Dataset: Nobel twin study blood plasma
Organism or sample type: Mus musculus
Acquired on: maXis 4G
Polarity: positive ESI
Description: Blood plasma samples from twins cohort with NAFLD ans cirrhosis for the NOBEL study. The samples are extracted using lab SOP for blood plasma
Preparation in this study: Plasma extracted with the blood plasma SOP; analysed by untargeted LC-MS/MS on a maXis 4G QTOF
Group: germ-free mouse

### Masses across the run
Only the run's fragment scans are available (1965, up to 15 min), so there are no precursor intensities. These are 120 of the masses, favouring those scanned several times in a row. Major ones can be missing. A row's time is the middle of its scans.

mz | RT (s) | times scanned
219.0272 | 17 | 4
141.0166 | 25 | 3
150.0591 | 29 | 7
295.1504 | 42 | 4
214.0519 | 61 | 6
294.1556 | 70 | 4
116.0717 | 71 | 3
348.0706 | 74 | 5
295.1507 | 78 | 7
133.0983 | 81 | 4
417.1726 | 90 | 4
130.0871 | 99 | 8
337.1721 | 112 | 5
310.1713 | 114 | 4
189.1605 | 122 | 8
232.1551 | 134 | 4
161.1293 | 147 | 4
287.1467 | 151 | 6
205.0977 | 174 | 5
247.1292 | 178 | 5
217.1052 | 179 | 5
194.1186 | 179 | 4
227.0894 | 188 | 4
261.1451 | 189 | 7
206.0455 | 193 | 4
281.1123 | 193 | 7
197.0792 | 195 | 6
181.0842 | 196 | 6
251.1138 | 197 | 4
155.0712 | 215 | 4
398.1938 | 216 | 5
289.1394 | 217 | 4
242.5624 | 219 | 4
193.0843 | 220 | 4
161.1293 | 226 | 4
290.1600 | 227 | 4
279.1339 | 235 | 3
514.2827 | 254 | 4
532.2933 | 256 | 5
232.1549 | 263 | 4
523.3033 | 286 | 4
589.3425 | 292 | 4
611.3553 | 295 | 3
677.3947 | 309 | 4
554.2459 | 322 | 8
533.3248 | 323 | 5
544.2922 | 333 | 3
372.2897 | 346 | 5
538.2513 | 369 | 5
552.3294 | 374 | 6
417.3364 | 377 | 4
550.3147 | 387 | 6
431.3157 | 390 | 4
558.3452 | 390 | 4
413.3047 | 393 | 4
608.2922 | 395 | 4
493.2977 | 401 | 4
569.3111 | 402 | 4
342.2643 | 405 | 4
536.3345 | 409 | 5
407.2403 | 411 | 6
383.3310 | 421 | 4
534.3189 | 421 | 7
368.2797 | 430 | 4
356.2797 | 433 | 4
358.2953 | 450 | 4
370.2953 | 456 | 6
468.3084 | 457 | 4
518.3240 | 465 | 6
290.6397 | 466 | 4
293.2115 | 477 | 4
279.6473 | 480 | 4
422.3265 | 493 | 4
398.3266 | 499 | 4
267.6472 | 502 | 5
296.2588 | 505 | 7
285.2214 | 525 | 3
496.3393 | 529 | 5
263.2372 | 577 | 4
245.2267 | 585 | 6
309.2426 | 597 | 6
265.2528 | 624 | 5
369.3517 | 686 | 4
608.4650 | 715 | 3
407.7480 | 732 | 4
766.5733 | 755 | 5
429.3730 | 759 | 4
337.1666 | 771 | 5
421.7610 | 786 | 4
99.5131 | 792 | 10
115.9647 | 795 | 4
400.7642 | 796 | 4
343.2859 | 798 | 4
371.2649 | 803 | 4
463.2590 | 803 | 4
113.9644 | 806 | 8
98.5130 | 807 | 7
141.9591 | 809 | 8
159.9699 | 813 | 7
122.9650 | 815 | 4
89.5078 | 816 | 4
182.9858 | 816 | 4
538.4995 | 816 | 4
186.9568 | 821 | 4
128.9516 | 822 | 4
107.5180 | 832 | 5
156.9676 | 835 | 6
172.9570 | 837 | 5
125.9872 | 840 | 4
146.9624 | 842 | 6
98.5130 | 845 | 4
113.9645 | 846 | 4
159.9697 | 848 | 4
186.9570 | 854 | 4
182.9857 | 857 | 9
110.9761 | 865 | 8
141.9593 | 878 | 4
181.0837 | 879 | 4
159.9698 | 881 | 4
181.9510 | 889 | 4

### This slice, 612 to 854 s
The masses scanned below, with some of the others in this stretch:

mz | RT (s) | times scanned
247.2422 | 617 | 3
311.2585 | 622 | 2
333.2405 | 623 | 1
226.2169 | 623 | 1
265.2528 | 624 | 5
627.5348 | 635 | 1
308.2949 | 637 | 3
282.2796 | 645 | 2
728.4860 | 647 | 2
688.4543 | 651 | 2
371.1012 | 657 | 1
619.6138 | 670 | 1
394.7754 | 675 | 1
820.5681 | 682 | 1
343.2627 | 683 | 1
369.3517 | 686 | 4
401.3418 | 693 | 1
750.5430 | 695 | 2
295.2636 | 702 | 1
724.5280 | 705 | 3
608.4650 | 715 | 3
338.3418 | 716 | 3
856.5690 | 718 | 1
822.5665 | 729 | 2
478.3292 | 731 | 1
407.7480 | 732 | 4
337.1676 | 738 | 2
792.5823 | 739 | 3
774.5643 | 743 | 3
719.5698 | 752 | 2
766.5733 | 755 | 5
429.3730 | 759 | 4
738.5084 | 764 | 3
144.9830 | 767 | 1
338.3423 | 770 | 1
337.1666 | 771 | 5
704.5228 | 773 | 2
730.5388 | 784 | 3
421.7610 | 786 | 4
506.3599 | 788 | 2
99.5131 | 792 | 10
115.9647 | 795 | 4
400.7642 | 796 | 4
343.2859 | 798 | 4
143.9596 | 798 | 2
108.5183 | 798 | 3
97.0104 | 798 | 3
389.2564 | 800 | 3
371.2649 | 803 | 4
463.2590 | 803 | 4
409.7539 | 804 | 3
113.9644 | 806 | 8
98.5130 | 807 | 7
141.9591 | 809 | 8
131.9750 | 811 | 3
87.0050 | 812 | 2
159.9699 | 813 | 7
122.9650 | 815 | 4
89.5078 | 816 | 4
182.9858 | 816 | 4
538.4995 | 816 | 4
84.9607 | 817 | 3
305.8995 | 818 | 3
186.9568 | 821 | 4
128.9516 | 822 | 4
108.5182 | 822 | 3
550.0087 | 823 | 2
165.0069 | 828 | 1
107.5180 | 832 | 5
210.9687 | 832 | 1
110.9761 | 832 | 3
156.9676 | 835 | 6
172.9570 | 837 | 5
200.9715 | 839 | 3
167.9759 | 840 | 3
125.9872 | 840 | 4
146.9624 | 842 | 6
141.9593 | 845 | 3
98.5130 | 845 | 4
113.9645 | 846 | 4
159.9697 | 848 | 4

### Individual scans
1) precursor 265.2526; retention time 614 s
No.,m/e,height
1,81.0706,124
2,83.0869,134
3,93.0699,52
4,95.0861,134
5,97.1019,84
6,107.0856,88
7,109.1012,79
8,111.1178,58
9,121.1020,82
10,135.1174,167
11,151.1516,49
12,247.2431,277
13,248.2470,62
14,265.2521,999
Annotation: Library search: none. No confident formula. Precursor loses H2O to 247.2431. Fragments with one fitting formula: 135.1174 C10H15+, 107.0856 C8H11+, 97.1019 C7H13+, 95.0861 C7H11+, 81.0706 C6H9+.

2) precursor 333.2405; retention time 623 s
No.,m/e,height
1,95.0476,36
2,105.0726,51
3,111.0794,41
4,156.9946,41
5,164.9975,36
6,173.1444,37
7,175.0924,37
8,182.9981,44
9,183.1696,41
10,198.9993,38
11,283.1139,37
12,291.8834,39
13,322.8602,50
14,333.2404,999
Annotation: Composition C19H34NaO3+; not identified further. Another ion of the same compound would help confirm this.

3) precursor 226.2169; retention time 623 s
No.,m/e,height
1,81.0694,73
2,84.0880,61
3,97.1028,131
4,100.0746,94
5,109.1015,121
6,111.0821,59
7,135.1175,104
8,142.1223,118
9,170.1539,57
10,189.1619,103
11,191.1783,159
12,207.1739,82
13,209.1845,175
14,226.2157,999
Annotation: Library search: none. No confident formula. Fragments with one fitting formula: 109.1015 C8H13+, 81.0694 C6H9+.

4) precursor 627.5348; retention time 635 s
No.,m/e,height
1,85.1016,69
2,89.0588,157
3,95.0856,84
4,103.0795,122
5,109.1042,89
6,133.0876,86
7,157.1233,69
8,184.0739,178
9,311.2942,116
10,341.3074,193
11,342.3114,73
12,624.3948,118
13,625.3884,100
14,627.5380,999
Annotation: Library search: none. No confident formula. Fragments with one fitting formula: 157.1233 C9H17O2+, 95.0856 C7H11+, 85.1016 C6H13+.

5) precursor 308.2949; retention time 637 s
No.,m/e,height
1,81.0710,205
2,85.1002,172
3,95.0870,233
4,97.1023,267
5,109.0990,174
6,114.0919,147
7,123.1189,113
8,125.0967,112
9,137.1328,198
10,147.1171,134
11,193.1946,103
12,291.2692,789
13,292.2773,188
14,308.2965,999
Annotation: Assigned ions: 291.2692 C20H35O+, 97.1023 C7H13+, 95.0870 C7H11+. A weak lead: FA 20:2 amide, C20H37NO, [M+H]+.

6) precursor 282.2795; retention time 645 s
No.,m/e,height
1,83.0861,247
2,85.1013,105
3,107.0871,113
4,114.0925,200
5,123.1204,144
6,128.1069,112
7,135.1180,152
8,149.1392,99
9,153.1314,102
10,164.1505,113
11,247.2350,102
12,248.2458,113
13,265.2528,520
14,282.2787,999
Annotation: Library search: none. Candidate ion formulas, none certain: C18H36NO+, score 0.81. Top candidate: [M+H]+ of C18H35NO. Under C18H36NO+: peaks explained: 265.2528 C18H33O+, 135.1180 C10H15+, 114.0925 C6H12NO+, 83.0861 C6H11+.

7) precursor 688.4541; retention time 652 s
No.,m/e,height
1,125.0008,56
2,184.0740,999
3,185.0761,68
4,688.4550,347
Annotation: Fragment formulas: 184.0740 C5H15NO4P+, 125.0008 C2H6O4P+. Ion formula probably C36H67NO9P+. Likely class: Glycerophospholipids.

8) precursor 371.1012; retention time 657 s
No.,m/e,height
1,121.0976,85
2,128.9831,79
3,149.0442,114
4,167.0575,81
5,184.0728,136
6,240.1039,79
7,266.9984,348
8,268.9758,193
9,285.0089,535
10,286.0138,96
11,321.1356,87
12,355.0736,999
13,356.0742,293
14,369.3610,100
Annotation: Reads as siloxane background ion. This scan alone may not settle the call.

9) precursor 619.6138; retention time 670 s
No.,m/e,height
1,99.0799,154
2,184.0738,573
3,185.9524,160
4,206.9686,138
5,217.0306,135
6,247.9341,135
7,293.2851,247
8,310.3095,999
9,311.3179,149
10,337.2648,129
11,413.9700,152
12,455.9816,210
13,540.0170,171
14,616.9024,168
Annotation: The ion at 310.3095 would be the monomer if this is a proton-bound dimer. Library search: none. No confident formula.

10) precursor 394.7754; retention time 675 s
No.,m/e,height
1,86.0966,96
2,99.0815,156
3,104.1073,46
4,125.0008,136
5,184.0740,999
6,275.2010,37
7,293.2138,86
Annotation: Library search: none. No confident formula. Fragments with one fitting formula: 99.0815 C6H11O+, 86.0966 C5H12N+.

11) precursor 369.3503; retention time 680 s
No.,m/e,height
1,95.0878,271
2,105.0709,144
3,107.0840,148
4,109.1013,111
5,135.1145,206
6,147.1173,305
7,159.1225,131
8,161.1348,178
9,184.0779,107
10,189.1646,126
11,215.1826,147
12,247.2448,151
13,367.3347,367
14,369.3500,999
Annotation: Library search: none. No confident formula. Fragments with one fitting formula: 147.1173 C11H15+, 109.1013 C8H13+, 105.0709 C8H9+.

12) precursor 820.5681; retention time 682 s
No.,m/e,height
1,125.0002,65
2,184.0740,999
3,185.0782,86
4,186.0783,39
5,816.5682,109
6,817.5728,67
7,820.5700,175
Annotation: Fragment formulas: 184.0740 C5H15NO4P+, 125.0002 C2H6O4P+. Ion formula probably C43H83NO11P+. Likely class: Glycerophospholipids.

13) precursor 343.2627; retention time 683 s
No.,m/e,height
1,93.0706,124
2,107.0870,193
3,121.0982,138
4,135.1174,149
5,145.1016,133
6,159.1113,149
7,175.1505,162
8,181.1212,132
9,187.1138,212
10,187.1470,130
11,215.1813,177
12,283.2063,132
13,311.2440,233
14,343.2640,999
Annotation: Fragment formulas: 215.1813 C16H23+, 107.0870 C8H11+. Ion formula probably C23H35O2+.

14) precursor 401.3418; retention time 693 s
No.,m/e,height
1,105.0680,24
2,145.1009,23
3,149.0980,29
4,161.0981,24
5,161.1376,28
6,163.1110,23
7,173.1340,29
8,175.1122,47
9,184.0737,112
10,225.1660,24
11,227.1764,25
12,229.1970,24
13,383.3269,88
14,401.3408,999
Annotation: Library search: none. No confident formula. Fragments with one fitting formula: 173.1340 C13H17+.

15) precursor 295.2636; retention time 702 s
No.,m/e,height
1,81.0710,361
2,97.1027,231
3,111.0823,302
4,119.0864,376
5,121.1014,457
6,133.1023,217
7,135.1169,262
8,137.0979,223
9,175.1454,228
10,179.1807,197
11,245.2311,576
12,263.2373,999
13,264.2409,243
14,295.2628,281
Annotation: Assigned product ions: 263.2373 C18H31O+, 121.1014 C9H13+, 119.0864 C9H11+, 81.0710 C6H9+. Composition C19H35O2+; not identified further.

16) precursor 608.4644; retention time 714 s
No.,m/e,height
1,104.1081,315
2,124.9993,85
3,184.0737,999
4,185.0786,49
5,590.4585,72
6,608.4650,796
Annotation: Assigned ions: 590.4585 C32H65NO6P+, 184.0737 C5H15NO4P+, 104.1081 C5H14NO+. Level 3: LPC 24:0 | C32H66NO7P | [M+H]+. The spectrum gives chain length, not branching or attachment site.

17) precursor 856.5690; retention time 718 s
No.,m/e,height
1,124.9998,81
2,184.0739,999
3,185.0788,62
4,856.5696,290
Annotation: Ion formula probably C46H83NO11P+. Another ion of the same compound would help confirm this.

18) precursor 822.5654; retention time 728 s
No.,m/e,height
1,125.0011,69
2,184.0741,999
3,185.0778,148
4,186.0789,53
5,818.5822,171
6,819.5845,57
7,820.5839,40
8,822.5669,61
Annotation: Assigned product ions: 184.0741 C5H15NO4P+, 125.0011 C2H6O4P+. Likely the lipid PC 38:6;O (C46H80NO9P, [M+H]+).

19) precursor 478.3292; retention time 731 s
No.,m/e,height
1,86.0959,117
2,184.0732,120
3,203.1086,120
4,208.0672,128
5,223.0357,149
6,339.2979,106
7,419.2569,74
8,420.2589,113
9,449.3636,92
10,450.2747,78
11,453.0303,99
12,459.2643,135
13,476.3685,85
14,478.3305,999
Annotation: Fragments: 419.2569 C21H40O6P+, 203.1086 C13H15O2+, 86.0959 C5H12N+. Ion formula probably C24H49NO6P+.

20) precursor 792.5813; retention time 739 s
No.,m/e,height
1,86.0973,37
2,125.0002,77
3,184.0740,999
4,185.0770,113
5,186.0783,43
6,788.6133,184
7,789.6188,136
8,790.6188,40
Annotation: A weak lead: PC O-38:7, C46H80NO7P, [M+H]+. What was isolated is the M+2 isotope of that ion.

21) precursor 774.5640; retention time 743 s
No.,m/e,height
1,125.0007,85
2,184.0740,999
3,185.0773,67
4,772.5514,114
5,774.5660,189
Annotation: Fragment formulas: 184.0740 C5H15NO4P+, 125.0007 C2H6O4P+. C42H81NO9P+; most likely C42H80NO9P as [M+H]+. No structure assigned. Likely class: Glycerophospholipids.

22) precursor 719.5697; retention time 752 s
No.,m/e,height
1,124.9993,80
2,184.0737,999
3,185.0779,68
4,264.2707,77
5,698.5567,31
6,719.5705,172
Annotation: Peaks explained: 184.0737 C5H15NO4P+, 124.9993 C4HN2O3+. C39H80N2O7P+; most likely C39H79N2O7P as [M+H]+. No structure assigned.

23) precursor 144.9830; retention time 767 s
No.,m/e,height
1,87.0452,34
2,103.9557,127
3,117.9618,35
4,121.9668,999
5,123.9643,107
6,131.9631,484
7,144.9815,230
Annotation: Reads as inorganic or metal-containing ion.

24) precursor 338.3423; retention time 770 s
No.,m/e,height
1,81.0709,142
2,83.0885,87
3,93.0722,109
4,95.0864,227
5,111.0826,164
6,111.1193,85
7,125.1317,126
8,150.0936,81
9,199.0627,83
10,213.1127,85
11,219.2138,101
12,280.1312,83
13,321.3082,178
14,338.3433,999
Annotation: Fragment formulas: 95.0864 C7H11+, 81.0709 C6H9+. Composition C22H44NO+; not identified further.

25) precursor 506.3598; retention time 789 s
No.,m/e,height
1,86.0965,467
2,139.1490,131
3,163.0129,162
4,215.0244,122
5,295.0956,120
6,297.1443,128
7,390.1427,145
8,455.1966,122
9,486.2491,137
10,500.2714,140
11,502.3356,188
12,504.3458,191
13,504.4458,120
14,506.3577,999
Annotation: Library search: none. No confident formula. Fragments with one fitting formula: 139.1490 C10H19+, 86.0965 C5H12N+.

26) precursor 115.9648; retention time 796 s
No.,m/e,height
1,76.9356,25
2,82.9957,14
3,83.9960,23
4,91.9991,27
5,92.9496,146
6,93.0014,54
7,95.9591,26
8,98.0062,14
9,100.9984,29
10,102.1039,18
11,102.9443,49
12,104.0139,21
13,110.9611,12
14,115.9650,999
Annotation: Reads as inorganic or metal-containing ion.

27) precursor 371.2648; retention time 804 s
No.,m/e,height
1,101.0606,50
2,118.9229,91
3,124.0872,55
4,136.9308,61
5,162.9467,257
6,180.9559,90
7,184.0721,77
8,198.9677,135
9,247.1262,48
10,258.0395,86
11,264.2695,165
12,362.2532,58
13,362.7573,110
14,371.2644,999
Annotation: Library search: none. No confident formula. Fragments with one fitting formula: 124.0872 C6H10N3+, 101.0606 C5H9O2+.

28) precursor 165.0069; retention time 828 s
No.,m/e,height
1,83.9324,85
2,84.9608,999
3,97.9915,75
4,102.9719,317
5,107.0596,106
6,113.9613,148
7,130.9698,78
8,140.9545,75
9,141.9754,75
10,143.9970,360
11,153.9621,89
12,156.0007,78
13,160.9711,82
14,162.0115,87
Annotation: Reads as inorganic or metal-containing ion.

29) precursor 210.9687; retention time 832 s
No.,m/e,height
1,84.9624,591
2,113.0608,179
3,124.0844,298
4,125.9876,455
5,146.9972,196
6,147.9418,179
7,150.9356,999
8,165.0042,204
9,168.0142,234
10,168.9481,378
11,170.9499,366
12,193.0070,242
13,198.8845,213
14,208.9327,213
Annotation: Reads as inorganic or metal-containing ion.

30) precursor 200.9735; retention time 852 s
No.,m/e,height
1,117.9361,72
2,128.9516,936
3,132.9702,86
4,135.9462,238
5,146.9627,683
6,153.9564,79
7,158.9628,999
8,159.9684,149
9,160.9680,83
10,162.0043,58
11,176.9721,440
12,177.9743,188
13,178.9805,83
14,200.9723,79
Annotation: Reads as inorganic or metal-containing ion.

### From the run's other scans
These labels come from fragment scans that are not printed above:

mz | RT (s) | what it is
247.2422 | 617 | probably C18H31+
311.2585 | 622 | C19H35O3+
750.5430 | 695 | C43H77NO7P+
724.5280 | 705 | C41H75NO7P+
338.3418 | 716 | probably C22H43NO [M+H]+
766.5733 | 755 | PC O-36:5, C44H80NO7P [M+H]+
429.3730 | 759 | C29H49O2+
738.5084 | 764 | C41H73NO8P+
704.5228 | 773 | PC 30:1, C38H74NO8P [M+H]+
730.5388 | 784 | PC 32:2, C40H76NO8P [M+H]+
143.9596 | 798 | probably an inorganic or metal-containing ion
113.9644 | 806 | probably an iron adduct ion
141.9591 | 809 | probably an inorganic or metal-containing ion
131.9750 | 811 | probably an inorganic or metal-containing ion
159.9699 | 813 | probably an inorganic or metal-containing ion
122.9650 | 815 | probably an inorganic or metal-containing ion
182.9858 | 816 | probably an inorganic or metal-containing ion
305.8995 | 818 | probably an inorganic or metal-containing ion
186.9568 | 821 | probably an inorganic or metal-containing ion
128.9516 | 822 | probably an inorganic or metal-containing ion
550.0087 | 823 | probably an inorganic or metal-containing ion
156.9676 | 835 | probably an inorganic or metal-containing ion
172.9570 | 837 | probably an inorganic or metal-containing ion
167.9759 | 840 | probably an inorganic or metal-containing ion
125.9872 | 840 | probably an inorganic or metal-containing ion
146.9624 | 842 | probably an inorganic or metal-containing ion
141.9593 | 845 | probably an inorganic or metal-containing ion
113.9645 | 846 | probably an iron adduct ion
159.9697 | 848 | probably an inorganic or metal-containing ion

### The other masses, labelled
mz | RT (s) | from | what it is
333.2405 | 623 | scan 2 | probably C19H34NaO3+
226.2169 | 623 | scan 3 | no label
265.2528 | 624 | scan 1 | no label
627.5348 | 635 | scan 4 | no label
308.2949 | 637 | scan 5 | tentatively FA 20:2 amide, C20H37NO [M+H]+
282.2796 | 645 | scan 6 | no label
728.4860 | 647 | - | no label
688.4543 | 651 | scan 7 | tentatively C36H67NO9P+
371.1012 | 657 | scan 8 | probably a siloxane background ion
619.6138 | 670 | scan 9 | no label
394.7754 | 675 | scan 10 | no label
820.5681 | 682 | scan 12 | tentatively C43H83NO11P+
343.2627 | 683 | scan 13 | tentatively C23H35O2+
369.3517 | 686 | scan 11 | no label
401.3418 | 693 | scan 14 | no label
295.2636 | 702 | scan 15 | C19H35O2+
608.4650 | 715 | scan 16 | LPC 24:0, C32H66NO7P [M+H]+
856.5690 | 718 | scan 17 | tentatively C46H83NO11P+
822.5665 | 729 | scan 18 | likely PC 38:6;O, C46H80NO9P [M+H]+
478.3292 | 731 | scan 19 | tentatively C24H49NO6P+
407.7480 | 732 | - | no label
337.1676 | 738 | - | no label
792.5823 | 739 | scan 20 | perhaps an isotope peak of C46H81NO7P+
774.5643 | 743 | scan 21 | probably C42H80NO9P [M+H]+
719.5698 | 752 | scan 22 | probably C39H79N2O7P [M+H]+
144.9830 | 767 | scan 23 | probably an inorganic or metal-containing ion
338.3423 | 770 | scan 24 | probably C22H44NO+
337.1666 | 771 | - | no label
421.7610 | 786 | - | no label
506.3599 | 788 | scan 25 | no label
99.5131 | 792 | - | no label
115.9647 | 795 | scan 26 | probably an inorganic or metal-containing ion
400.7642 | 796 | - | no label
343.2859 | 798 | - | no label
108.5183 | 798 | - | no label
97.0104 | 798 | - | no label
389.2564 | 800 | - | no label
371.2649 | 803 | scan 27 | no label
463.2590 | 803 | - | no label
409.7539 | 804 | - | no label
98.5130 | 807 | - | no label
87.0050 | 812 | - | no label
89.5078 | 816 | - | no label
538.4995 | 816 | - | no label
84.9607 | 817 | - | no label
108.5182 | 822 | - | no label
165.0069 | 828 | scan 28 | probably an inorganic or metal-containing ion
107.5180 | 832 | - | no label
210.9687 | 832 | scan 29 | probably an inorganic or metal-containing ion
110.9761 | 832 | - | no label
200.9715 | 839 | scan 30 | probably an inorganic or metal-containing ion
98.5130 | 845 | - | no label